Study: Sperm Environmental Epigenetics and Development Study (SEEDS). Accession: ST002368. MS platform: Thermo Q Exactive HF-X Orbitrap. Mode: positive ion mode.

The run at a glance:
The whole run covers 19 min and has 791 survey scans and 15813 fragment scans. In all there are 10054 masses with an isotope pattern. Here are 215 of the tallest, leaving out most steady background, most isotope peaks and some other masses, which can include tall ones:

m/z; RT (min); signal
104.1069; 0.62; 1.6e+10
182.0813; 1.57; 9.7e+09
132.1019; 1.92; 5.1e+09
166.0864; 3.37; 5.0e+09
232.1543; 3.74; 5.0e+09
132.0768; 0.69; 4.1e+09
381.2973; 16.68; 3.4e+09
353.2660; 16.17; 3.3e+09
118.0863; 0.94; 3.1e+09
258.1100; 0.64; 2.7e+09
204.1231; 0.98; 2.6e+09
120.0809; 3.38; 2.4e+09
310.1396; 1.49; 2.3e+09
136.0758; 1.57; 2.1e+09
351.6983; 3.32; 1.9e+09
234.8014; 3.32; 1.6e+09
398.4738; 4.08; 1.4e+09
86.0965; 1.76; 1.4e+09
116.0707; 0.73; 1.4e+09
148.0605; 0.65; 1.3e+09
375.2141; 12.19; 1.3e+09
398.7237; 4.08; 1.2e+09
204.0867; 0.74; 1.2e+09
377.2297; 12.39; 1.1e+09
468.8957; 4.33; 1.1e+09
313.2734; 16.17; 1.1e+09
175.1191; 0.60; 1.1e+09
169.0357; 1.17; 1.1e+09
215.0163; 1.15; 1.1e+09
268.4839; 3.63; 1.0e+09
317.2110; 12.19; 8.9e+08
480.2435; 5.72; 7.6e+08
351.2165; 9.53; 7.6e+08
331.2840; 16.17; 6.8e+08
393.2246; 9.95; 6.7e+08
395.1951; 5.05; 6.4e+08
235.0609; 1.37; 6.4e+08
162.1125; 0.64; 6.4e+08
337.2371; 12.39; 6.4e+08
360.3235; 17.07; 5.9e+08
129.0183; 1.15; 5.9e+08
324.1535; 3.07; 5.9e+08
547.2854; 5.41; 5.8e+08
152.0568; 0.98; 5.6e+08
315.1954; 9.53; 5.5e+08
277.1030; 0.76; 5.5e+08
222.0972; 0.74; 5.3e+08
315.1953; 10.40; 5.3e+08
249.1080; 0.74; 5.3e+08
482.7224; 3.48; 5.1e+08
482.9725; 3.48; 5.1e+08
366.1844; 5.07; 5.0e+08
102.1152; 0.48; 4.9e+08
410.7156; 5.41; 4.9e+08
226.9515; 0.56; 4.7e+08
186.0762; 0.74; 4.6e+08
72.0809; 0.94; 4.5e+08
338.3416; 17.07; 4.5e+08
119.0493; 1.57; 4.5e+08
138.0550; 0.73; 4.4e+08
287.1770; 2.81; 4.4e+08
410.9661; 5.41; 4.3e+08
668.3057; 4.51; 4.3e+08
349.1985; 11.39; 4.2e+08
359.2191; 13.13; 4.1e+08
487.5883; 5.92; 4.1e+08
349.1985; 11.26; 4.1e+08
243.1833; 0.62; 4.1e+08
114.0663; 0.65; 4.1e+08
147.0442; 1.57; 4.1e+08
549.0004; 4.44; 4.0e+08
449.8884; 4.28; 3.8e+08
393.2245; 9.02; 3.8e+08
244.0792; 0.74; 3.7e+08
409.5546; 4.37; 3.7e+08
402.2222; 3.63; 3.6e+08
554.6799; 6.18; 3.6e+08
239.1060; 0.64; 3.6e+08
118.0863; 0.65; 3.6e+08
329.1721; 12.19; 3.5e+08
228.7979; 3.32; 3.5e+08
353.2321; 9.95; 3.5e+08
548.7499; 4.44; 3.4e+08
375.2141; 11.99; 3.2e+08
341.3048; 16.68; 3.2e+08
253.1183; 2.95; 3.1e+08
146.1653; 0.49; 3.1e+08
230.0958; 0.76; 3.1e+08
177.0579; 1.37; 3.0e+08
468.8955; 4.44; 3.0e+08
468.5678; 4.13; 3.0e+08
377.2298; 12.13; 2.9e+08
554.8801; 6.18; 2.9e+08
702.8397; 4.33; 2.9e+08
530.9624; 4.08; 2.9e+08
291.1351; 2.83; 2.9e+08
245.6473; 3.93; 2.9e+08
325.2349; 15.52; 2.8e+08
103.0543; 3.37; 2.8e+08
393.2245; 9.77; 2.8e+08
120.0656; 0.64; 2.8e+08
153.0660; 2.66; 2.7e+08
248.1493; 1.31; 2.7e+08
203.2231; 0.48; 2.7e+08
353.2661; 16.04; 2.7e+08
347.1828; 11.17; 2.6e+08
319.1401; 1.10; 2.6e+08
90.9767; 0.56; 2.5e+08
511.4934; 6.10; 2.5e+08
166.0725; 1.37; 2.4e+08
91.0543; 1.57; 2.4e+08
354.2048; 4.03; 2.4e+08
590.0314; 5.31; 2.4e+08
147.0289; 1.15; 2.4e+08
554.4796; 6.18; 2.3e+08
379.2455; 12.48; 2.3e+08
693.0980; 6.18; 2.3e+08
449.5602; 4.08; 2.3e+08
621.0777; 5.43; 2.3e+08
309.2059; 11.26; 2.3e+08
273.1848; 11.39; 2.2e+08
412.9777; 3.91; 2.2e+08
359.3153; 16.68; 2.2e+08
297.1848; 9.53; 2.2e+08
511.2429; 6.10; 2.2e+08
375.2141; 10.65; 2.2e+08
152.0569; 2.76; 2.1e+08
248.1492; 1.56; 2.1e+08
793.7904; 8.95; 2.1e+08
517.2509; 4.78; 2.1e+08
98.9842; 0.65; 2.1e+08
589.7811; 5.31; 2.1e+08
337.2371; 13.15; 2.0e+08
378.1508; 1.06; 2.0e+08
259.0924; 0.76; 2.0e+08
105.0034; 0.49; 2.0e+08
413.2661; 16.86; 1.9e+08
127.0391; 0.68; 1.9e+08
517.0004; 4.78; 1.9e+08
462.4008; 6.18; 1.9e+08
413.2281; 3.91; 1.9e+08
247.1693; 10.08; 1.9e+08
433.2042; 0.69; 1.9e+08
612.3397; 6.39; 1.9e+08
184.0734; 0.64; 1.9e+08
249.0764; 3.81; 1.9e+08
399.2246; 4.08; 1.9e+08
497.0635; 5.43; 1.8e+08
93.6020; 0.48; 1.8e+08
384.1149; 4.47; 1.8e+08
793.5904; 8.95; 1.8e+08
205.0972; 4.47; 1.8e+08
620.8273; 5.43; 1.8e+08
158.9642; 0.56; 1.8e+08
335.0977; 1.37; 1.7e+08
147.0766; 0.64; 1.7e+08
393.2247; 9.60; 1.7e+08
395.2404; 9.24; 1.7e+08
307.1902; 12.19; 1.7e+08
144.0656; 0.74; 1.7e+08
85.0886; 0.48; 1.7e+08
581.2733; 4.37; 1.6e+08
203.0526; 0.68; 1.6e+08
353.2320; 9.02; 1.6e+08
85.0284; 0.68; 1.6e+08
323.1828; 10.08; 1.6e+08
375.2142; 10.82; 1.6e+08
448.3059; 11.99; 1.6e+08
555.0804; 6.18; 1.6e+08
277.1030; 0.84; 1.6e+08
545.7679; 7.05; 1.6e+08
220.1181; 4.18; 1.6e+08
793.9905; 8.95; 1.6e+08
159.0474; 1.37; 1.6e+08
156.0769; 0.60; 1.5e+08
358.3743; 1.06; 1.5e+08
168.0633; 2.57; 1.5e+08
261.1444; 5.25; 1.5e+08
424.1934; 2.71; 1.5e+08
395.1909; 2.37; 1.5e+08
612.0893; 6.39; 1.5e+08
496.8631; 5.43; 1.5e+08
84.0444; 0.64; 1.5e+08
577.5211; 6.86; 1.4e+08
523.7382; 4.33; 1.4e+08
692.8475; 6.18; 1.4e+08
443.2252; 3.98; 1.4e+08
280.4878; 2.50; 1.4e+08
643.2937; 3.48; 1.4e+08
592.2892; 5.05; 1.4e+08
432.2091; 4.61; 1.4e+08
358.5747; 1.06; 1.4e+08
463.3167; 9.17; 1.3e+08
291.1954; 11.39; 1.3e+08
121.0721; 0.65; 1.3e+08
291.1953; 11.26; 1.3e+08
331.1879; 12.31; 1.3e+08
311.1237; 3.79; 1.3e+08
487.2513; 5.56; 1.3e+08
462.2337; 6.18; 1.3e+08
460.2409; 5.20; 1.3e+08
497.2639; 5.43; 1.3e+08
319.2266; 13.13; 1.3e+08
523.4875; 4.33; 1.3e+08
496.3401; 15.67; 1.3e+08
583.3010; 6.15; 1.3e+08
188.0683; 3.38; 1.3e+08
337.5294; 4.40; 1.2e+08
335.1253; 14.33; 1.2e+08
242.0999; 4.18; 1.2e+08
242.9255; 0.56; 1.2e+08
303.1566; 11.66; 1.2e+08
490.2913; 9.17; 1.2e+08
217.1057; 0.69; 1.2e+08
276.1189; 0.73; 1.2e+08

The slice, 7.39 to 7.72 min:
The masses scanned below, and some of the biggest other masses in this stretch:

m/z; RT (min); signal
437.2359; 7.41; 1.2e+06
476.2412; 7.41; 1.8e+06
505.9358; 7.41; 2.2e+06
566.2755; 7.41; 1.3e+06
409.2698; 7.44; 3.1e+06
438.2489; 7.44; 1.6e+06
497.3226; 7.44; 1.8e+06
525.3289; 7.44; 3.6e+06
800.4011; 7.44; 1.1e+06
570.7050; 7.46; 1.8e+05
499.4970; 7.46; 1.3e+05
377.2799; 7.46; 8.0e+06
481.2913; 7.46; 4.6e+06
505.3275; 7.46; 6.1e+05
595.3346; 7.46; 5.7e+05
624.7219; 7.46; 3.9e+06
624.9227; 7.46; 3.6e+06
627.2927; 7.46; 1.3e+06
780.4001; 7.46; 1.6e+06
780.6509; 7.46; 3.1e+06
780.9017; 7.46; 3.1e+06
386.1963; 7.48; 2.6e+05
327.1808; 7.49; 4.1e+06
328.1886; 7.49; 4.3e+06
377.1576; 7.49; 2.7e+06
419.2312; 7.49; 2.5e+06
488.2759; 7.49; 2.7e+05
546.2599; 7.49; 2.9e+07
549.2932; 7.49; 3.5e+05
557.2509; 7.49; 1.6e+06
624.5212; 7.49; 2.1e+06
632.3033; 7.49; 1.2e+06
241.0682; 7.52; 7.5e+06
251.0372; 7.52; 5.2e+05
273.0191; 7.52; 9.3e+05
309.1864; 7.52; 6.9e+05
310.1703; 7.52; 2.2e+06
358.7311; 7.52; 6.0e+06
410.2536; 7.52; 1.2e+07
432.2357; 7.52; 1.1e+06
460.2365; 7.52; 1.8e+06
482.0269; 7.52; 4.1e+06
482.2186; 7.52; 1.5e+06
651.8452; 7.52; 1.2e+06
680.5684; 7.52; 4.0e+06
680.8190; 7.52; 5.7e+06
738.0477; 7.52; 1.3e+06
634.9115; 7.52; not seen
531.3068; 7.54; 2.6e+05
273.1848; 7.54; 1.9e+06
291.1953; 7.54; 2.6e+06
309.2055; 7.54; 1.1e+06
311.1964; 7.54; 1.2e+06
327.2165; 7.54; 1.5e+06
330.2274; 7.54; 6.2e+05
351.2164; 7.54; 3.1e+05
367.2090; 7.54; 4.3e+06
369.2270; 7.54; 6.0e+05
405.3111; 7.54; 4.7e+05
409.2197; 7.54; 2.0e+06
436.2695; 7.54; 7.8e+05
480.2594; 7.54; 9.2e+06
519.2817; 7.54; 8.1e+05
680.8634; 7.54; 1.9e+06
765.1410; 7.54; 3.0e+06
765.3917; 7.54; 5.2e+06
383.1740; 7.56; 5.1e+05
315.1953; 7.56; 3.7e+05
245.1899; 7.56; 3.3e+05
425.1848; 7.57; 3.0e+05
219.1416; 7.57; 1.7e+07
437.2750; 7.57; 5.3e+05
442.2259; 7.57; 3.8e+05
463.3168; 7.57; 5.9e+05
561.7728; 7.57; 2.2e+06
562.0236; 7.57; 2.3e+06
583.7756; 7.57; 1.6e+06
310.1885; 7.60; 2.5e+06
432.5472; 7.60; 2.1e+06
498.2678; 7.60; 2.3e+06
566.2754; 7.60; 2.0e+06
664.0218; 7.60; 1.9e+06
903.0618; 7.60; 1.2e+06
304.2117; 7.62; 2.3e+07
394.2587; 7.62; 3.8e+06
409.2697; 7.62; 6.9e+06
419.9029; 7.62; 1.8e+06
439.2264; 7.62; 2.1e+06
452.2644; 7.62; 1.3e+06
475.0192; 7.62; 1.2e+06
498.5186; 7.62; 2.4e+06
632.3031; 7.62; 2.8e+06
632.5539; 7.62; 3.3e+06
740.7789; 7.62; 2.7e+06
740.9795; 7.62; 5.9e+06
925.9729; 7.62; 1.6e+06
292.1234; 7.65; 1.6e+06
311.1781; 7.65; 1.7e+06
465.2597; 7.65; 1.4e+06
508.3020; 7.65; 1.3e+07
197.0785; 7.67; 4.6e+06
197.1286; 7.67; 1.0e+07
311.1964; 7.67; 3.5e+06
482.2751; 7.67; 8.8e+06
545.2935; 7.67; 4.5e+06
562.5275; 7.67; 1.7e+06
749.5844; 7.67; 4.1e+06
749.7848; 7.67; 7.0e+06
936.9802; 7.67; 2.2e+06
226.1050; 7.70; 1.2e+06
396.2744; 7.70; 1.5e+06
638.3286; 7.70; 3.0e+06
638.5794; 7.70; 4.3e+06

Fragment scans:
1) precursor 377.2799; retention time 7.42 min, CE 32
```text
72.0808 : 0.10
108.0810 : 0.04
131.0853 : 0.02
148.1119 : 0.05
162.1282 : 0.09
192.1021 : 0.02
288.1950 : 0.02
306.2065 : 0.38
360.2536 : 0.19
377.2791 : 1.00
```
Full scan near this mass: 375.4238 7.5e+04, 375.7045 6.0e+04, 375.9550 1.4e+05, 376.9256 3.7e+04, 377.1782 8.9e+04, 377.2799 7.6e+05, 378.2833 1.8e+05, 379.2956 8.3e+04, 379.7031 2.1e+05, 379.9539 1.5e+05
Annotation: Composition C22H37N2O3+; not identified further. Confidence 0.91.
Peak formulas, by exact mass:
- 72.0808: C4H10N+
- 108.0810: C7H10N+
- 131.0853: C10H11+
- 148.1119: C10H14N+
- 162.1282: C11H16N+
- 192.1021: C11H14NO2+
- 306.2065: C18H28NO3+ (C4H9N lost)
- 360.2536: C22H34NO3+ (NH3 lost)
- 377.2791: C22H37N2O3+ precursor

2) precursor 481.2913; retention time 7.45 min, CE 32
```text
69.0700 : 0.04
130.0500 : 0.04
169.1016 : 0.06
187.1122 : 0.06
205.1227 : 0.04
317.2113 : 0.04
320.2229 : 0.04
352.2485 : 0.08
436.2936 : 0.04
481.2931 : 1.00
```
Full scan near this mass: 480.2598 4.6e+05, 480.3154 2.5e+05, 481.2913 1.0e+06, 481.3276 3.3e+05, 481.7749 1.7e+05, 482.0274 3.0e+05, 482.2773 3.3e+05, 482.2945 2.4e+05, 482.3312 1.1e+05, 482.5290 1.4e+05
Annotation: Composition C25H41N2O7+; not identified further. Confidence 0.90.
Peak formulas, by exact mass:
- 69.0700: C5H9+
- 130.0500: C5H8NO3+
- 169.1016: C13H13+
- 187.1122: C13H15O+
- 205.1227: C13H17O2+
- 317.2113: C20H29O3+
- 320.2229: C19H30NO3+
- 352.2485: C20H34NO4+
- 436.2936: C24H40N2O5+•
- 481.2931: C25H41N2O7+ precursor

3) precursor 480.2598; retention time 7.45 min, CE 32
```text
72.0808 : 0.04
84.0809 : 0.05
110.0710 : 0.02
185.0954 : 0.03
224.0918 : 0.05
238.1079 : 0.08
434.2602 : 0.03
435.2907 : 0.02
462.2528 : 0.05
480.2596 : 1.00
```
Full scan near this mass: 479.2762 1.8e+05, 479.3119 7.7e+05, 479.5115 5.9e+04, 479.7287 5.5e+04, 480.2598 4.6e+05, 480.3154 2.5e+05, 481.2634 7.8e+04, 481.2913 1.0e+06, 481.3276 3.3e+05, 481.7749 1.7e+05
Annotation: Composition C25H38NO8+; not identified further. A better scan would help confirm this. Confidence 0.93.
Peak formulas, by exact mass:
- 72.0808: C4H10N+
- 84.0809: C5H10N+
- 185.0954: C13H13O+
- 224.0918: C11H14NO4+
- 238.1079: C12H16NO4+
- 480.2596: C25H38NO8+ precursor

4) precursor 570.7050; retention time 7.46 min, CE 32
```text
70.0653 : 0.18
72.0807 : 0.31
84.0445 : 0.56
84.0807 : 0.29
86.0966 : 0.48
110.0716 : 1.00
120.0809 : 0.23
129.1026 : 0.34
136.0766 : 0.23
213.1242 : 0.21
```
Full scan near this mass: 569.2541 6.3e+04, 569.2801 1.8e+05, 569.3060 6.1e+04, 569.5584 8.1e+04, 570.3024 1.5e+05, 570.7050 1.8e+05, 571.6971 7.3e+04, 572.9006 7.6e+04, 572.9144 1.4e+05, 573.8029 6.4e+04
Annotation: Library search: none. No confident formula. By mass alone: 129.1026 C6H13N2O+, 120.0809 C8H10N+, 110.0716 C5H8N3+, 86.0966 C5H12N+, 84.0807 C5H10N+, 84.0445 C4H6NO+, 72.0807 C4H10N+, 70.0653 C4H8N+.

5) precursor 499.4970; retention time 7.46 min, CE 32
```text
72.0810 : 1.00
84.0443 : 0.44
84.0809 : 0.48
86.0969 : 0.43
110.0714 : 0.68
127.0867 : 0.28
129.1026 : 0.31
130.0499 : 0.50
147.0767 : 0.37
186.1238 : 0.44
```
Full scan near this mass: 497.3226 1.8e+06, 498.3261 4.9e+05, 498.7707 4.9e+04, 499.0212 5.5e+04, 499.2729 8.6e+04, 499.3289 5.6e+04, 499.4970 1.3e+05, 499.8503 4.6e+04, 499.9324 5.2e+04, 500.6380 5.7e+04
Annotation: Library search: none. No confident formula. By mass alone: 147.0767 C5H11N2O3+, 130.0499 C5H8NO3+, 129.1026 C6H13N2O+, 127.0867 C6H11N2O+, 110.0714 C5H8N3+, 86.0969 C5H12N+, 84.0809 C5H10N+, 84.0443 C4H6NO+, 72.0810 C4H10N+. The spectrum may be mixed.

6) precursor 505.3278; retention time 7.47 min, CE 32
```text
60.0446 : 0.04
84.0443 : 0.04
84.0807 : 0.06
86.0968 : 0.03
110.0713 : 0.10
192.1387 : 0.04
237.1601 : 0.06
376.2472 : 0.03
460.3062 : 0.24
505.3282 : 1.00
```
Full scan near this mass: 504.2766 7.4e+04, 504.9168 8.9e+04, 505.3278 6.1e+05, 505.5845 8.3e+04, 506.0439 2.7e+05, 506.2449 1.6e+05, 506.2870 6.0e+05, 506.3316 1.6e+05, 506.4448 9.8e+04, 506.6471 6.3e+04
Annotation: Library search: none. No confident formula. Mass differences fit CH3NO to 460.3062. By mass alone: 110.0713 C5H8N3+, 86.0968 C5H12N+, 84.0807 C5H10N+, 84.0443 C4H6NO+, 60.0446 C2H6NO+.

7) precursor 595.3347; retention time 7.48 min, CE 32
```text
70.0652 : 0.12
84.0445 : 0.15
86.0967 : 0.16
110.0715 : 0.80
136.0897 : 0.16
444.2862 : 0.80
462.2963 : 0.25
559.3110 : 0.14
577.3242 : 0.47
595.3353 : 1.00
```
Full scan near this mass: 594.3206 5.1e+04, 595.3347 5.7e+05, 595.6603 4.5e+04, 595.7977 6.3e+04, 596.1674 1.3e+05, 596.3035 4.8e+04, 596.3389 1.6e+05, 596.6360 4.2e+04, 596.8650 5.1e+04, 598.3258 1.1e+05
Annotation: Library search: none. No confident formula. Mass differences fit H2O to 577.3242. By mass alone: 110.0715 C5H8N3+, 86.0967 C5H12N+, 84.0445 C4H6NO+, 70.0652 C4H8N+.

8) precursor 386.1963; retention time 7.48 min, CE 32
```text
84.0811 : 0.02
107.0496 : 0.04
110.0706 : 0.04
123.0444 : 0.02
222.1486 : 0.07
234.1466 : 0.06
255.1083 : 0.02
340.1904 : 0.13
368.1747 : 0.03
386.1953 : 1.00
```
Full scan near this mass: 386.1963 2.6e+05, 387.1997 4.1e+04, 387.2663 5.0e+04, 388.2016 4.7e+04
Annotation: Composition C22H28NO5+; not identified further. A better scan would help confirm this. Confidence 0.92.
Peak formulas, by exact mass:
- 84.0811: C5H10N+
- 107.0496: C7H7O+
- 123.0444: C7H7O2+
- 222.1486: C13H20NO2+
- 340.1904: C21H26NO3+ (CH2O2 lost)
- 386.1953: C22H28NO5+ precursor

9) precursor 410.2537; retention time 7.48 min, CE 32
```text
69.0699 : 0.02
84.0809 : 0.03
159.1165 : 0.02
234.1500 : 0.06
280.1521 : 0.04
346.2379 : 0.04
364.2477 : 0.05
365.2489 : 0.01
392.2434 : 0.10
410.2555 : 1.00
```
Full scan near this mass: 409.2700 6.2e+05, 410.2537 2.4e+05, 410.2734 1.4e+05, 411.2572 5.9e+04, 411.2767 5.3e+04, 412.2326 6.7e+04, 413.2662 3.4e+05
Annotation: C22H36NO6+; most likely C22H35NO6 as [M+H]+. No structure assigned. Confidence 0.83.
Peak formulas, by exact mass:
- 69.0699: C5H9+
- 84.0809: C5H10N+
- 159.1165: C12H15+
- 234.1500: C14H20NO2+
- 346.2379: C21H32NO3+ (CH2O2 + H2O lost)
- 364.2477: C21H34NO4+ (CH2O2 lost)
- 392.2434: C22H34NO5+ (H2O lost)
- 410.2555: C22H36NO6+ precursor

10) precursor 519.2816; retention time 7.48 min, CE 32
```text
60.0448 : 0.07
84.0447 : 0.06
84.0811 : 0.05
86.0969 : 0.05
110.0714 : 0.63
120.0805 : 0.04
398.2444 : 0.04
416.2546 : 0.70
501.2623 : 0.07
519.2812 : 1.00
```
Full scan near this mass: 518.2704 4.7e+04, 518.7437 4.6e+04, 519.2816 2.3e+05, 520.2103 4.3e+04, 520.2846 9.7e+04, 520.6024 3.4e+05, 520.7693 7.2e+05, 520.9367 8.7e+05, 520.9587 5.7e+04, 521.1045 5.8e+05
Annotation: Tentative composition C26H39N4O7+. The call may need more than this one scan. Confidence 0.76.
Peak formulas, by exact mass:
- 60.0448: C2H6NO+
- 84.0447: C4H6NO+
- 84.0811: C5H10N+
- 86.0969: C5H12N+
- 110.0714: C5H8N3+
- 120.0805: C8H10N+
- 398.2444: C23H32N3O3+
- 416.2546: C23H34N3O4+
- 519.2812: C26H39N4O7+ precursor

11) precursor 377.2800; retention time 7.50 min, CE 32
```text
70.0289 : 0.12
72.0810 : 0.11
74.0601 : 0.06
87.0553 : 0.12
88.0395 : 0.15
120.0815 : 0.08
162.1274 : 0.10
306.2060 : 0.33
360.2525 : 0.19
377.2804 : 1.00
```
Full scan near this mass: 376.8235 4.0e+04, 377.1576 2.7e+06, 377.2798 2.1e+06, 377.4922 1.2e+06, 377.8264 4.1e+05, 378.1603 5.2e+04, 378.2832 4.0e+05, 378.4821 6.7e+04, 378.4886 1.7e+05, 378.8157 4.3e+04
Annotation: Composition C22H37N2O3+; not identified further. Confidence 0.93.
Peak formulas, by exact mass:
- 70.0289: C3H4NO+
- 72.0810: C4H10N+
- 74.0601: C3H8NO+
- 87.0553: C3H7N2O+
- 88.0395: C3H6NO2+
- 120.0815: C8H10N+
- 162.1274: C11H16N+
- 306.2060: C18H28NO3+ (C4H9N lost)
- 360.2525: C22H34NO3+ (NH3 lost)
- 377.2804: C22H37N2O3+ precursor

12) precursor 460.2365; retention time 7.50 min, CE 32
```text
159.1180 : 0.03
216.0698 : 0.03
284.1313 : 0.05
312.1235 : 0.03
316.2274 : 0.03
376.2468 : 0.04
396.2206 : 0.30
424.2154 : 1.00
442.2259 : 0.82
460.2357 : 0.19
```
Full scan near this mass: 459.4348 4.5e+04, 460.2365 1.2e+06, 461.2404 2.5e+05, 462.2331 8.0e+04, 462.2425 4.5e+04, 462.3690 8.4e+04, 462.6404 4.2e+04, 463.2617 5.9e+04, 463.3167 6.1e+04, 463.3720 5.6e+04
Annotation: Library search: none. Formula candidates: C22H38NO7S+, score 0.75. The first would be C22H37NO7S as [M+H]+. Assuming C22H38NO7S+: fragment formulas: 442.2259 C22H36NO6S+, 424.2154 C22H34NO5S+, 396.2206 C21H34NO4S+, 284.1313 C14H22NO3S+. Mass differences fit H2O to 442.2259, 2 H2O to 424.2154, CH2O2 + H2O to 396.2206.

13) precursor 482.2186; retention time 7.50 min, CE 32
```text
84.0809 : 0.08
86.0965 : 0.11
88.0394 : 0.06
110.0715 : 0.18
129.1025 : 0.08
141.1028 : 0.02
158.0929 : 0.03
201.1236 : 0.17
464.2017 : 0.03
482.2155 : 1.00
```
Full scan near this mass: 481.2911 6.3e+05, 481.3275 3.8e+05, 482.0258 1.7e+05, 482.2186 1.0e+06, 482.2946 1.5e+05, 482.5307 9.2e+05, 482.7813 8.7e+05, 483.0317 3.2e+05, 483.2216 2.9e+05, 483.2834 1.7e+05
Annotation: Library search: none. No confident formula. By mass alone: 158.0929 C6H12N3O2+, 141.1028 C7H13N2O+, 129.1025 C6H13N2O+, 110.0715 C5H8N3+, 88.0394 C3H6NO2+, 86.0965 C5H12N+, 84.0809 C5H10N+. The spectrum may be mixed.

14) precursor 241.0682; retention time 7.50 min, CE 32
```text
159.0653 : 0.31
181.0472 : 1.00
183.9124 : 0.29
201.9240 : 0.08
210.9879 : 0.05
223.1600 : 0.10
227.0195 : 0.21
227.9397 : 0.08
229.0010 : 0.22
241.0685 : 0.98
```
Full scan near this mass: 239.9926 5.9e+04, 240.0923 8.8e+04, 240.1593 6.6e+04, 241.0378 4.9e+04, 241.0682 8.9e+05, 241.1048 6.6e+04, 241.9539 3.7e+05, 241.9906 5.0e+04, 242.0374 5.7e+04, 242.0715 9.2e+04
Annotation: Likely triacetin, CC(=O)OCC(COC(C)=O)OC(C)=O (C9H14O6, [M+Na]+). Confidence 0.72.
Possible structures for C9H14O6 [M+Na]+ (probability):
- triacetin, CC(=O)OCC(COC(C)=O)OC(C)=O, p=0.72
- 1,1-diacetyloxypropan-2-yl acetate, CC(=O)OC(C)C(OC(C)=O)OC(C)=O, p=0.08
- other, p=0.20
Peak formulas, by exact mass:
- 159.0653: C7H11O4+ (C2H3NaO2 lost)
- 181.0472: C7H10NaO4+ (C2H4O2 lost)
- 241.0685: C9H14NaO6+ precursor

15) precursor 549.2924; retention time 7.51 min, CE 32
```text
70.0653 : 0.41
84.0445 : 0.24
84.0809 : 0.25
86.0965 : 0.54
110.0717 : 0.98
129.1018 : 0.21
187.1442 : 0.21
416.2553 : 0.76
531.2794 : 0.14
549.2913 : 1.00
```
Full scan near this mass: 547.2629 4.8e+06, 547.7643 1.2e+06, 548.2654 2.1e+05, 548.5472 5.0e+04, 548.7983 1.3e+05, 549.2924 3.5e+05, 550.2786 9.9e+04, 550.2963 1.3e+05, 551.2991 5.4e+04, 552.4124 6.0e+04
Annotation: C26H36F3N8O2+ fits the precursor's mass; [M+H]+ of C26H35F3N8O2. Structure not assigned.
Peak formulas, by exact mass:
- 70.0653: C4H8N+
- 84.0445: C4H6NO+
- 84.0809: C5H10N+
- 86.0965: C5H12N+
- 129.1018: C6H13N2O+
- 187.1442: C9H19N2O2+
- 416.2553: C24H30N7+
- 531.2794: C26H34F3N8O+ (H2O lost)
- 549.2913: C26H36F3N8O2+ precursor

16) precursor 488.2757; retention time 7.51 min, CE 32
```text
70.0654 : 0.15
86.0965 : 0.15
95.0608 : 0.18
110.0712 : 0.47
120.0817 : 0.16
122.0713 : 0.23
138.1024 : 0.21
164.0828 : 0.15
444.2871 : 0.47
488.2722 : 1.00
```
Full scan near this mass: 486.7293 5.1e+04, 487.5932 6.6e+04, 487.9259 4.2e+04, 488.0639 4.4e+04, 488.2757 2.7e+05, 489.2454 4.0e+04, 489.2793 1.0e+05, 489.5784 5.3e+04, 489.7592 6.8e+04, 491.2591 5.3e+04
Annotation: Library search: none. Formula candidates: C26H38N3O6+, score 0.79. The first would be C26H37N3O6 as [M+H]+. Assuming C26H38N3O6+: assigned product ions: 444.2871 C25H38N3O4+, 164.0828 C8H10N3O+, 138.1024 C7H12N3+, 122.0713 C6H8N3+, 120.0817 C8H10N+, 110.0712 C5H8N3+, 95.0608 C5H7N2+, 86.0965 C5H12N+, 70.0654 C4H8N+. Mass differences fit CO2 to 444.2871.

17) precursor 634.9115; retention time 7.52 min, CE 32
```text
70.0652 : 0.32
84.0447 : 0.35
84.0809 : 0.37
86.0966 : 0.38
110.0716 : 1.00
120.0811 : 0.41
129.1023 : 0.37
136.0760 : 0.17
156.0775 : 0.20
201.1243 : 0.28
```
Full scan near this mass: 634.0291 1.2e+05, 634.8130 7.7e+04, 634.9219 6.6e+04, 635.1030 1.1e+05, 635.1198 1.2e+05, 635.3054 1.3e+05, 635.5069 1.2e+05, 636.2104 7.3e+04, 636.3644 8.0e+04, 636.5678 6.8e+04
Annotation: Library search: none. No confident formula. By mass alone: 136.0760 C8H10NO+, 129.1023 C6H13N2O+, 120.0811 C8H10N+, 110.0716 C5H8N3+, 86.0966 C5H12N+, 84.0809 C5H10N+, 84.0447 C4H6NO+, 70.0652 C4H8N+.

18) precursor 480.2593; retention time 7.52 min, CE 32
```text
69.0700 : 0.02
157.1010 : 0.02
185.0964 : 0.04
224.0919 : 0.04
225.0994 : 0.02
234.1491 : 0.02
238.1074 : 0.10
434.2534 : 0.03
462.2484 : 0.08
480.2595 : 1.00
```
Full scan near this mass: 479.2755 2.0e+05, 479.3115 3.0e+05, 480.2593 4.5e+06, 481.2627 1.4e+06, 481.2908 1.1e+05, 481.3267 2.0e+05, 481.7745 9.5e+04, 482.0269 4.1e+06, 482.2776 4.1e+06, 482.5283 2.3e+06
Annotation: Composition C25H38NO8+; not identified further. Confidence 0.95.
Peak formulas, by exact mass:
- 69.0700: C5H9+
- 157.1010: C12H13+
- 185.0964: C13H13O+
- 224.0919: C11H14NO4+
- 225.0994: C11H15NO4+•
- 234.1491: C14H20NO2+
- 238.1074: C12H16NO4+
- 434.2534: C24H36NO6+ (CH2O2 lost)
- 462.2484: C25H36NO7+ (H2O lost)
- 480.2595: C25H38NO8+ precursor

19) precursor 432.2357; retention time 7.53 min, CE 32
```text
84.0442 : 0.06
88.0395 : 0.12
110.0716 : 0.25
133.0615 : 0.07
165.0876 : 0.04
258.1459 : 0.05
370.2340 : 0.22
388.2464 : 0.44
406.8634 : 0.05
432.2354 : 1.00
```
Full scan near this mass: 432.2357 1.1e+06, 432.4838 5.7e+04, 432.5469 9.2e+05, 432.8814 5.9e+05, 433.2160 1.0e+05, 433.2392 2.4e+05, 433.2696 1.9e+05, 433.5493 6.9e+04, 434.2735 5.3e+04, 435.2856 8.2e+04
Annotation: Appears at about the same time as scan 9, and together they fit one molecule, C22H35NO6, as [M+H]+ there and [M+Na]+ here. So this ion is probably C22H35NNaO6+.
Peak formulas, by exact mass:
- 84.0442: C4H6NO+
- 88.0395: C3H6NO2+
- 258.1459: C14H21NNaO2+
- 388.2464: C21H35NNaO4+ (CO2 lost)
- 432.2354: C22H35NNaO6+ precursor

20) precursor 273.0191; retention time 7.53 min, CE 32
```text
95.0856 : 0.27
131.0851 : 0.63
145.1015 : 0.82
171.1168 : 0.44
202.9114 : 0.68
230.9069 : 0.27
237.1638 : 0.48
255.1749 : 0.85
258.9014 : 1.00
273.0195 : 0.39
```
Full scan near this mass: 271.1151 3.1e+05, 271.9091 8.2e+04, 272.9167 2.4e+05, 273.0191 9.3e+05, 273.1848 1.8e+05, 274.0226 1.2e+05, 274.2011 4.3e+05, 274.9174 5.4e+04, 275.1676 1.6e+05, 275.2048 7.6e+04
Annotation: Composition C12H10NaO4S+; not identified further. This ion alone may not settle the call.

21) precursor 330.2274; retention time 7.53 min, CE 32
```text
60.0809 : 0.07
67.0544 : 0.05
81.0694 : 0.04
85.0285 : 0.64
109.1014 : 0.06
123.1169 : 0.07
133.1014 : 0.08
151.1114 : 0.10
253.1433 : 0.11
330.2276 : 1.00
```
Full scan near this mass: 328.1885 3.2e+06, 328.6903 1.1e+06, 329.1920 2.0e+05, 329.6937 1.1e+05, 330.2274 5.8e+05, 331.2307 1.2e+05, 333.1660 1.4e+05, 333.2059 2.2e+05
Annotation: Fragments are those of a acylcarnitine. Mass fits CAR 10:1;O, C17H31NO5, as [M+H]+. Only the carbons, unsaturation and extra oxygens of the chain are known.
Peak formulas, by exact mass:
- 60.0809: C3H10N+
- 67.0544: C5H7+
- 81.0694: C6H9+
- 85.0285: C4H5O2+
- 109.1014: C8H13+
- 123.1169: C9H15+
- 133.1014: C10H13+
- 151.1114: C10H15O+
- 253.1433: C14H21O4+
- 330.2276: C17H32NO5+ precursor

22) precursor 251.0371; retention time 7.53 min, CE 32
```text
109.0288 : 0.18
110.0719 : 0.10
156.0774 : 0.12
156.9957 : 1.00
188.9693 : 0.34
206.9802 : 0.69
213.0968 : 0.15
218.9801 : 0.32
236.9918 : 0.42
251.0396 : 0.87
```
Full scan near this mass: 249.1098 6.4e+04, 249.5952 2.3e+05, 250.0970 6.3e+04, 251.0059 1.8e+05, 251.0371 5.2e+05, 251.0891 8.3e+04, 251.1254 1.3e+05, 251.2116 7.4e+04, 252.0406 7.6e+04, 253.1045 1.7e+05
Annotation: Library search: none. No confident formula. By mass alone: 109.0288 C6H5O2+.

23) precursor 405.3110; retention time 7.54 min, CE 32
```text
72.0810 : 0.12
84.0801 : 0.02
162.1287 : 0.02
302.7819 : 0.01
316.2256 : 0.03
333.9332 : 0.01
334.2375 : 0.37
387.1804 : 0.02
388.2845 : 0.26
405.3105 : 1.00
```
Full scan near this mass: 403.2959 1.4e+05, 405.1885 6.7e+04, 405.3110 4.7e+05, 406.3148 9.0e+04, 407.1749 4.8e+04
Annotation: Composition C24H41N2O3+; not identified further. Confidence 0.98.
Peak formulas, by exact mass:
- 72.0810: C4H10N+
- 84.0801: C5H10N+
- 162.1287: C11H16N+
- 334.2375: C20H32NO3+ (C4H9N lost)
- 388.2845: C24H38NO3+ (NH3 lost)
- 405.3105: C24H41N2O3+ precursor

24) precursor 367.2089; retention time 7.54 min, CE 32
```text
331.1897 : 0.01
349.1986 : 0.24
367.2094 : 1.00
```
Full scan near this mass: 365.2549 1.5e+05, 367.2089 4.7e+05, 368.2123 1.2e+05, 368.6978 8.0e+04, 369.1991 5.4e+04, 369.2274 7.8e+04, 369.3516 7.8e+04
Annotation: C18H32NaO6+; most likely C18H32O6 as [M+Na]+. No structure assigned. Confidence 0.96.
Peak formulas, by exact mass:
- 349.1986: C18H30NaO5+ (H2O lost)
- 367.2094: C18H32NaO6+ precursor

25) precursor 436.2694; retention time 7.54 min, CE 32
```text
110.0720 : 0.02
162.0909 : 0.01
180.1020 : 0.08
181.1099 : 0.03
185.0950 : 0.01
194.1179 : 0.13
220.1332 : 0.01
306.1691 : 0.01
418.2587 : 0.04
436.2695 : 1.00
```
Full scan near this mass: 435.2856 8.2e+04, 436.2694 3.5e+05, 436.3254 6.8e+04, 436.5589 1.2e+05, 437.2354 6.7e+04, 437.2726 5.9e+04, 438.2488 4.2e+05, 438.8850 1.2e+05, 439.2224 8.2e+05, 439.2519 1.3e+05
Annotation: Tentative composition C24H38NO6+. Confidence 0.50.
Possible structures for C24H37NO6 [M+H]+ (probability):
- CCC(CC1(C)CC(CC)C(C(CC)c2cc[n+](C)cc2C(=O)[O-])O1)C(O)CC(=O)O, p=0.13
- other, p=0.87
Peak formulas, by exact mass:
- 162.0909: C10H12NO+
- 180.1020: C10H14NO2+
- 181.1099: C10H15NO2+•
- 194.1179: C11H16NO2+
- 220.1332: C13H18NO2+
- 418.2587: C24H36NO5+ (H2O lost)
- 436.2695: C24H38NO6+ precursor

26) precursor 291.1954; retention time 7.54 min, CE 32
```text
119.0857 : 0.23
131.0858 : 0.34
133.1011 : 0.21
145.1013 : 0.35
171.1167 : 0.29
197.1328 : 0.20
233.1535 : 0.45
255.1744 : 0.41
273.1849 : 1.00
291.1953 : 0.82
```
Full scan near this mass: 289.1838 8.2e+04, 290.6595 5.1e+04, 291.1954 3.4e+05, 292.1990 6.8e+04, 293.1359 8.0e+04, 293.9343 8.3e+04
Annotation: Composition C18H27O3+; not identified further. Confidence 0.99.
Peak formulas, by exact mass:
- 119.0857: C9H11+
- 131.0858: C10H11+
- 133.1011: C10H13+
- 145.1013: C11H13+
- 171.1167: C13H15+
- 197.1328: C15H17+
- 233.1535: C15H21O2+ (C3H6O lost)
- 255.1744: C18H23O+ (2 H2O lost)
- 273.1849: C18H25O2+ (H2O lost)
- 291.1953: C18H27O3+ precursor

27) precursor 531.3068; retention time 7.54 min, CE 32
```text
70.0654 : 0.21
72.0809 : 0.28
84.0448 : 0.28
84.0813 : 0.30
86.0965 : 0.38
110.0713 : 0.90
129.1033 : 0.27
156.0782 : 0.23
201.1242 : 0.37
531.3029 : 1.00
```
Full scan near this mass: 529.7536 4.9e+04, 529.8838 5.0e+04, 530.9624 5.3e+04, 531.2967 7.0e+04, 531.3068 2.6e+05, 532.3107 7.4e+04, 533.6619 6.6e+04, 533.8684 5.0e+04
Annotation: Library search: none. No confident formula. By mass alone: 110.0713 C5H8N3+, 86.0965 C5H12N+, 84.0813 C5H10N+, 84.0448 C4H6NO+, 72.0809 C4H10N+, 70.0654 C4H8N+.

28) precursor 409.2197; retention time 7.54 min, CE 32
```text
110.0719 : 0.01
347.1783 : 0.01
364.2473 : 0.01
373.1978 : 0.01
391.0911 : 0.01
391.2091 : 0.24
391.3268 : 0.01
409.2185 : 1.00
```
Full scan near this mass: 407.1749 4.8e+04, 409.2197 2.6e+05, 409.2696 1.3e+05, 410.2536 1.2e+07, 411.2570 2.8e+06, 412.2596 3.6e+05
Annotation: C20H34NaO7+; most likely C20H34O7 as [M+Na]+. No structure assigned. Confidence 0.96.
Possible structures for C20H34O7 [M+Na]+ (probability):
- Rhodojaponin VI, CC1(O)CC23CC(O)C4(O)C(C(O)C(O)C4(C)C)C(C)(O)C2CCC1C3O, p=0.12
- CC(O)CCCC(O)C=CC1C(O)CC(O)C1CC(=O)CCCCC(=O)O, p=0.11
- Kalmitoxin I, CC1(O)CC23C(O)C1CCC2C(C)(O)C1CC(O)C(C)(C)C1(O)C(O)C3O, p=0.05
- other, p=0.72
Peak formulas, by exact mass:
- 391.2091: C20H32NaO6+ (H2O lost)
- 409.2185: C20H34NaO7+ precursor

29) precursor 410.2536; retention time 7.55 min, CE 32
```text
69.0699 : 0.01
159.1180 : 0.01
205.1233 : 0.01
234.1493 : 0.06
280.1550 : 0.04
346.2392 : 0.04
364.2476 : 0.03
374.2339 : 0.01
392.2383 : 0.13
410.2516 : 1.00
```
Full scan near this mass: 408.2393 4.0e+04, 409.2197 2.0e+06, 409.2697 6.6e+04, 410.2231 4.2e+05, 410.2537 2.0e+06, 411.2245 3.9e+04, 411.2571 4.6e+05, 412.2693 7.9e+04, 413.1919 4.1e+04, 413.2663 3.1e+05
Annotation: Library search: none. No confident formula. Mass differences fit 2 H2O to 374.2339, CH2O2 to 364.2476. By mass alone: 69.0699 C5H9+.

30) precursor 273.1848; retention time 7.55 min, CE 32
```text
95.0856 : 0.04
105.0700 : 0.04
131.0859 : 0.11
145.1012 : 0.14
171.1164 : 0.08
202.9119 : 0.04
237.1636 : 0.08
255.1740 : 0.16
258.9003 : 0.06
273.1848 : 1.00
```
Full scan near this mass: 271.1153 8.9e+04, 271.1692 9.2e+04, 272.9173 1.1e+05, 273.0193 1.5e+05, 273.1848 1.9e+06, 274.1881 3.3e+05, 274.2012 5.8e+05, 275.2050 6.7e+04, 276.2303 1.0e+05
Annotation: Elutes with scan 26, whose fragments include this mass, so it may be a piece formed before the scan. Without that clue: Composition C18H25O2+; not identified further. Confidence 1.00.
Peak formulas, by exact mass:
- 95.0856: C7H11+
- 105.0700: C8H9+
- 131.0859: C10H11+
- 145.1012: C11H13+
- 171.1164: C13H15+
- 237.1636: C18H21+ (2 H2O lost)
- 255.1740: C18H23O+ (H2O lost)
- 273.1848: C18H25O2+ precursor

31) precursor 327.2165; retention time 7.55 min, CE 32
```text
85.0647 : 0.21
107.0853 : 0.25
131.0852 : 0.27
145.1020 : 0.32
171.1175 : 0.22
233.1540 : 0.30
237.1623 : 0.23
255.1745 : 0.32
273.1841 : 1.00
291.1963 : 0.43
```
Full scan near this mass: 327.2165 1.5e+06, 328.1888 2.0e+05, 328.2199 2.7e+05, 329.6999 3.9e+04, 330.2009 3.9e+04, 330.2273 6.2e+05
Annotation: C18H31O5+; most likely C18H30O5 as [M+H]+. No structure assigned. Confidence 0.92.
Peak formulas, by exact mass:
- 85.0647: C5H9O+
- 107.0853: C8H11+
- 131.0852: C10H11+
- 145.1020: C11H13+
- 171.1175: C13H15+
- 233.1540: C15H21O2+
- 255.1745: C18H23O+
- 291.1963: C18H27O3+ (2 H2O lost)

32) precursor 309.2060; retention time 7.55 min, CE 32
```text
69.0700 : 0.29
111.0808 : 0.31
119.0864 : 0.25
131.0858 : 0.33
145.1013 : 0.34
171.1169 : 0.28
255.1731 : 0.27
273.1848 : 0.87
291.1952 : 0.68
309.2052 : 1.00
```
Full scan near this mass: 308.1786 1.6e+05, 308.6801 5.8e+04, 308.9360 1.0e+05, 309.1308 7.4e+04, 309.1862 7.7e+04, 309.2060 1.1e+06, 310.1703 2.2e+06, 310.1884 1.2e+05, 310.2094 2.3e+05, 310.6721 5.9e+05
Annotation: Appears at about the same time as scan 31, and together they fit one molecule, C18H30O5, as [M+H]+ there and [M+H-H2O]+ here. Without that clue: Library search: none. No confident formula. Mass differences fit H2O to 291.1952, 2 H2O to 273.1848. By mass alone: 145.1013 C11H13+, 131.0858 C10H11+, 111.0808 C7H11O+, 69.0700 C5H9+.

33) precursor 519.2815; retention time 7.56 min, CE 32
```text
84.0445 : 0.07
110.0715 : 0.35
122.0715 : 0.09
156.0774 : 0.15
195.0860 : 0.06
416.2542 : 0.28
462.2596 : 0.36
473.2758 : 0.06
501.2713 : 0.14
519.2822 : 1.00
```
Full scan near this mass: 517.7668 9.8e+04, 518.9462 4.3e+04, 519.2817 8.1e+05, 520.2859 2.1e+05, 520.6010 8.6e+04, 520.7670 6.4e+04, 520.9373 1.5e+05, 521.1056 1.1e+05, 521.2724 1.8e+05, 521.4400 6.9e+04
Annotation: Tentative composition C26H39N4O7+. The call may need more than this one scan. Confidence 0.75.
Peak formulas, by exact mass:
- 84.0445: C4H6NO+
- 110.0715: C5H8N3+
- 122.0715: C6H8N3+
- 156.0774: C6H10N3O2+
- 195.0860: C7H15O6+
- 416.2542: C23H34N3O4+
- 462.2596: C24H36N3O6+ (C2H3NO lost)
- 473.2758: C25H37N4O5+ (CH2O2 lost)
- 501.2713: C26H37N4O6+ (H2O lost)
- 519.2822: C26H39N4O7+ precursor

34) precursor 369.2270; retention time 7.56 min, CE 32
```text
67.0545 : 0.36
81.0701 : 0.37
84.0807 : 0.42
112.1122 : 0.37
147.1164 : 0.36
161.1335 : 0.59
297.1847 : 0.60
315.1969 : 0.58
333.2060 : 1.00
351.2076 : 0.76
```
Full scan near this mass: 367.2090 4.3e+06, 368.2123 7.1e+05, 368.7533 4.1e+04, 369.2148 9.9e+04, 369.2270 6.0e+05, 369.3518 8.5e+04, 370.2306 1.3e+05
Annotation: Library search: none. No confident formula. Mass differences fit 2 H2O to 333.2060. By mass alone: 112.1122 C7H14N+, 84.0807 C5H10N+, 81.0701 C6H9+, 67.0545 C5H7+.

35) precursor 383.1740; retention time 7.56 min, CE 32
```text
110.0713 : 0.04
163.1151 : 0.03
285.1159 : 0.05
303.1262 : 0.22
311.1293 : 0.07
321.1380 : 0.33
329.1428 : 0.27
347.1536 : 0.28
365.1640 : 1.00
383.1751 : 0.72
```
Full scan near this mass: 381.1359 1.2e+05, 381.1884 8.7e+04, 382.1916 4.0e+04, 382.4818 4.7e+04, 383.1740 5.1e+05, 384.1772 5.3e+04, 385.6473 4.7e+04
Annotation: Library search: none. No confident formula. Mass differences fit H2O to 365.1640, 2 H2O to 347.1536, 3 H2O to 329.1428.

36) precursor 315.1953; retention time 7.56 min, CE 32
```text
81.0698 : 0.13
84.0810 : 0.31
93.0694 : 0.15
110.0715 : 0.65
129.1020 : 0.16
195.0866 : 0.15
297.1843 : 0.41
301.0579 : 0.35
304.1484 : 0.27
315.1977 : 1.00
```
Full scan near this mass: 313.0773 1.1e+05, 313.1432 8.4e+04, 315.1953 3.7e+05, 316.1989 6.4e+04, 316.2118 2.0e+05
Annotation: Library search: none. No confident formula. Mass differences fit H2O to 297.1843. By mass alone: 129.1020 C6H13N2O+, 110.0715 C5H8N3+, 93.0694 C7H9+, 84.0810 C5H10N+, 81.0698 C6H9+.

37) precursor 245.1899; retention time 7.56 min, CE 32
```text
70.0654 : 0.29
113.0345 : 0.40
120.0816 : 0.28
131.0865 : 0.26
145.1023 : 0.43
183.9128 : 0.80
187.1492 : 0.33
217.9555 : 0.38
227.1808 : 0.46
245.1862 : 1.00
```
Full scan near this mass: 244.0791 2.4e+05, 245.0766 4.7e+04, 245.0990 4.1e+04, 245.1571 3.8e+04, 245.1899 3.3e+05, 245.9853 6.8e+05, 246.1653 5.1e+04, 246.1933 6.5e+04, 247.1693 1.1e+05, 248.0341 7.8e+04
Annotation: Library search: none. No confident formula.

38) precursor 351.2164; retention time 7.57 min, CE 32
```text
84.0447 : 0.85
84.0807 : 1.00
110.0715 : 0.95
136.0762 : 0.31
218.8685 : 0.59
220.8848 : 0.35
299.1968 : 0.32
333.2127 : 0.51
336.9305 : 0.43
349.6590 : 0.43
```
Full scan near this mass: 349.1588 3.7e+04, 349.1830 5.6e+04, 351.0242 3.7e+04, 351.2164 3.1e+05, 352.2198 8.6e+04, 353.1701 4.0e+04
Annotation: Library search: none. No confident formula. By mass alone: 136.0762 C8H10NO+, 110.0715 C5H8N3+, 84.0807 C5H10N+, 84.0447 C4H6NO+.

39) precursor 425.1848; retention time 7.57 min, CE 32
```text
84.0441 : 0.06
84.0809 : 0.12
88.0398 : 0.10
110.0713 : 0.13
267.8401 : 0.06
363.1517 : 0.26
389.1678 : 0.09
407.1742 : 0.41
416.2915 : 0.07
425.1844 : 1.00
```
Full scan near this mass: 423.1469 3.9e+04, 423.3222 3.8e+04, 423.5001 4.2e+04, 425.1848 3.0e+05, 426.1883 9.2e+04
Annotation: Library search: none. No confident formula. Mass differences fit H2O to 407.1742. By mass alone: 110.0713 C5H8N3+, 88.0398 C3H6NO2+, 84.0809 C5H10N+, 84.0441 C4H6NO+.

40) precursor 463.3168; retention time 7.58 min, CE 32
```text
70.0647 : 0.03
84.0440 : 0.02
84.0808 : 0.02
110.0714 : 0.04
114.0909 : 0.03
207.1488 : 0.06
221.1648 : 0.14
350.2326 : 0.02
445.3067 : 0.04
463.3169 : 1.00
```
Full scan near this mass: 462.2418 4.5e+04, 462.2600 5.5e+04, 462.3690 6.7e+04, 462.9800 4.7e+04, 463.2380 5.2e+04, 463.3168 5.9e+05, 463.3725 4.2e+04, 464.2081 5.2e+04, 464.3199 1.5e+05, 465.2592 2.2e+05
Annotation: Tentative composition C26H43N2O5+. Confidence 0.51.
Peak formulas, by exact mass:
- 70.0647: C4H8N+
- 84.0440: C4H6NO+
- 84.0808: C5H10N+
- 114.0909: C6H12NO+
- 207.1488: C12H19N2O+
- 221.1648: C13H21N2O+
- 350.2326: C20H32NO4+
- 445.3067: C26H41N2O4+ (H2O lost)
- 463.3169: C26H43N2O5+ precursor

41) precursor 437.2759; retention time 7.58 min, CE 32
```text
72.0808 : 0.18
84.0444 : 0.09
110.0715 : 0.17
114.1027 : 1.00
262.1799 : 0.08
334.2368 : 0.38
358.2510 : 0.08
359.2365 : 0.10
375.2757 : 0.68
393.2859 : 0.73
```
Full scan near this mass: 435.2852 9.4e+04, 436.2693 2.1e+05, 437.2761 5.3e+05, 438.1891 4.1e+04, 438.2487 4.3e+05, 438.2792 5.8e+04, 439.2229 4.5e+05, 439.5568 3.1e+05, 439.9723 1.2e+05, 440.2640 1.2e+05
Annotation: Tentative composition C22H37N4O5+. Confidence 0.61.
Peak formulas, by exact mass:
- 72.0808: C4H10N+
- 84.0444: C4H6NO+
- 110.0715: C5H8N3+
- 114.1027: C5H12N3+
- 262.1799: C16H24NO2+
- 375.2757: C21H35N4O2+ (CH2O3 lost)
- 393.2859: C21H37N4O3+ (CO2 lost)

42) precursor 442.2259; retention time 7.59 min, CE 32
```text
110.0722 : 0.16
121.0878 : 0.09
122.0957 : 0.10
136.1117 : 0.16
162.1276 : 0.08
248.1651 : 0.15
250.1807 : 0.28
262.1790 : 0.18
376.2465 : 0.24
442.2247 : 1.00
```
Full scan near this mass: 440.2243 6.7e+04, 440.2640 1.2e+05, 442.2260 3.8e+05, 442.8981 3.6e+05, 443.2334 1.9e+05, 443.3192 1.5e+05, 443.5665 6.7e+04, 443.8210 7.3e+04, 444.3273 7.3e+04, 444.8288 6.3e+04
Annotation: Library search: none. No confident formula. By mass alone: 162.1276 C11H16N+, 136.1117 C9H14N+. The spectrum may be mixed.

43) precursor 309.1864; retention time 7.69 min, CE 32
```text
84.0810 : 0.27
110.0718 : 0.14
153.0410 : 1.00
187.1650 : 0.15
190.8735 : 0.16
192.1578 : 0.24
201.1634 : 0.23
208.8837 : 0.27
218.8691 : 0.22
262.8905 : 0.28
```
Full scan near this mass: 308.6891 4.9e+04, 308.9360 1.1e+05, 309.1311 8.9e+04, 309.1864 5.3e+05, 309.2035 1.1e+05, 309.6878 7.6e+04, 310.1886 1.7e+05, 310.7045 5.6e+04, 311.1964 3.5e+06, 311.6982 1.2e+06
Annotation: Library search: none. No confident formula. By mass alone: 110.0718 C5H8N3+, 84.0810 C5H10N+.

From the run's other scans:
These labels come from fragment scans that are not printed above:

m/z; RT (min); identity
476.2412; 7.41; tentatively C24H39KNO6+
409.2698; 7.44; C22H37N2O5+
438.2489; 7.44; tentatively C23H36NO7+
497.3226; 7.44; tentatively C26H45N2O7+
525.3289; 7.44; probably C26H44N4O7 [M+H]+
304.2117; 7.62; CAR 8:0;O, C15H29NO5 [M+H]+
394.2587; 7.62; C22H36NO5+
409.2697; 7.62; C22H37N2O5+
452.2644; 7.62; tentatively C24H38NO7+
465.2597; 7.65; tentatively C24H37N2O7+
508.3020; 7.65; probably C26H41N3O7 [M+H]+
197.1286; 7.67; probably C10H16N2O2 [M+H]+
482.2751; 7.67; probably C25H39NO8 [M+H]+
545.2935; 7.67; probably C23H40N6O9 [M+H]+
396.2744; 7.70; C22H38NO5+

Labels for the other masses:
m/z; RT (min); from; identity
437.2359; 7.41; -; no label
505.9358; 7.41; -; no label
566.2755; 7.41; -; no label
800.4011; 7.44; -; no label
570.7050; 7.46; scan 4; no label
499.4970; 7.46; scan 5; no label
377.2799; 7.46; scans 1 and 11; C22H37N2O3+
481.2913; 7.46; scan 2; C25H41N2O7+
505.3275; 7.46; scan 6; no label
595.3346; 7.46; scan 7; no label
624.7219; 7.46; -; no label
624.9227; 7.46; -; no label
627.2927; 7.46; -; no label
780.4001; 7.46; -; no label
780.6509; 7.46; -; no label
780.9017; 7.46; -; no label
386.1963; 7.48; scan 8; probably C22H28NO5+
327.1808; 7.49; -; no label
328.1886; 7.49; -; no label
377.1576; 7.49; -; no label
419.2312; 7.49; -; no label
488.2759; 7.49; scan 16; no label
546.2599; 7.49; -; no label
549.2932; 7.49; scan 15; probably C26H35F3N8O2 [M+H]+
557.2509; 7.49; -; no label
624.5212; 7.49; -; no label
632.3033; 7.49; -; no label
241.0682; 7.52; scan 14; likely triacetin, C9H14O6 [M+Na]+
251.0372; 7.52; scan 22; no label
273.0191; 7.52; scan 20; probably C12H10NaO4S+
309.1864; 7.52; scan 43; no label
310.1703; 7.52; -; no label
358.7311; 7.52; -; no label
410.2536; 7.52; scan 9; probably C22H35NO6 [M+H]+
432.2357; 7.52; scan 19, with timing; probably [M+Na]+ of the molecule that gives 410.2536 (C22H35NO6)
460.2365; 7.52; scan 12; no label
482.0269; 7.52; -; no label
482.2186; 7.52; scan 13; no label
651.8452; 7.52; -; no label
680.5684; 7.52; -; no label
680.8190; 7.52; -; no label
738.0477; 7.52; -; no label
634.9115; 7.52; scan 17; no label
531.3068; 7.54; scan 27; no label
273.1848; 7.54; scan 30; C18H25O2+
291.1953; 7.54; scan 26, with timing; probably [M+H-2H2O]+ of the molecule that gives 327.2165 (C18H30O5)
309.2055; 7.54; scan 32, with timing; probably [M+H-H2O]+ of the molecule that gives 327.2165 (C18H30O5)
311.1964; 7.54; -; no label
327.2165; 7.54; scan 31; probably C18H30O5 [M+H]+
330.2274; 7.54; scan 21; CAR 10:1;O, C17H31NO5 [M+H]+
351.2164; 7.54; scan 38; no label
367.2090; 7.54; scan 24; probably C18H32O6 [M+Na]+
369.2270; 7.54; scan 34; no label
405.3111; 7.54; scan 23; C24H41N2O3+
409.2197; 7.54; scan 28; probably C20H34O7 [M+Na]+
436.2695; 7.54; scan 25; tentatively C24H38NO6+
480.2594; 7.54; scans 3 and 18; probably C25H38NO8+
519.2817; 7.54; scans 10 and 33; tentatively C26H39N4O7+
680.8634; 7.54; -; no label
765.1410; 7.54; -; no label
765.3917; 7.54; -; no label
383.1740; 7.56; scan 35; no label
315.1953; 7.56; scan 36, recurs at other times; no label (perhaps background, or a peak's tail)
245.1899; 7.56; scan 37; no label
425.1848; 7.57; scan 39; no label
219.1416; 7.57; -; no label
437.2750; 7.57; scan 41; tentatively C22H37N4O5+
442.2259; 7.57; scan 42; no label
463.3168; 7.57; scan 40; tentatively C26H43N2O5+
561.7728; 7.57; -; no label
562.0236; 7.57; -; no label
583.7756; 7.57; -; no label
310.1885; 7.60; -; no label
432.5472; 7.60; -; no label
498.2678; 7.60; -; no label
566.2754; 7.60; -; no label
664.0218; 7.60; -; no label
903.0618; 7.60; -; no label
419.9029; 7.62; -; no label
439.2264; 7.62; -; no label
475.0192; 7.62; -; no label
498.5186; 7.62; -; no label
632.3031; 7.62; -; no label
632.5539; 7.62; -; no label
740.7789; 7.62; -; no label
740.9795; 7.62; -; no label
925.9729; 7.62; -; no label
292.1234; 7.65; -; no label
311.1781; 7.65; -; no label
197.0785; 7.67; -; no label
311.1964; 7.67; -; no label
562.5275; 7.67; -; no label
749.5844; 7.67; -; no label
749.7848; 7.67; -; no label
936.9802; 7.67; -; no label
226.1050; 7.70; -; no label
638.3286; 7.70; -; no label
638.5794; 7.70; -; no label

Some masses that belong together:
- At 7.52 min, 2 masses probably come from one molecule, C22H35NO6: 410.2536 [M+H]+ and 432.2357 [M+Na]+.
- At 7.54 min, 3 masses probably come from one molecule, C18H30O5: 327.2165 [M+H]+, 309.2055 [M+H-H2O]+ and 291.1953 [M+H-2H2O]+.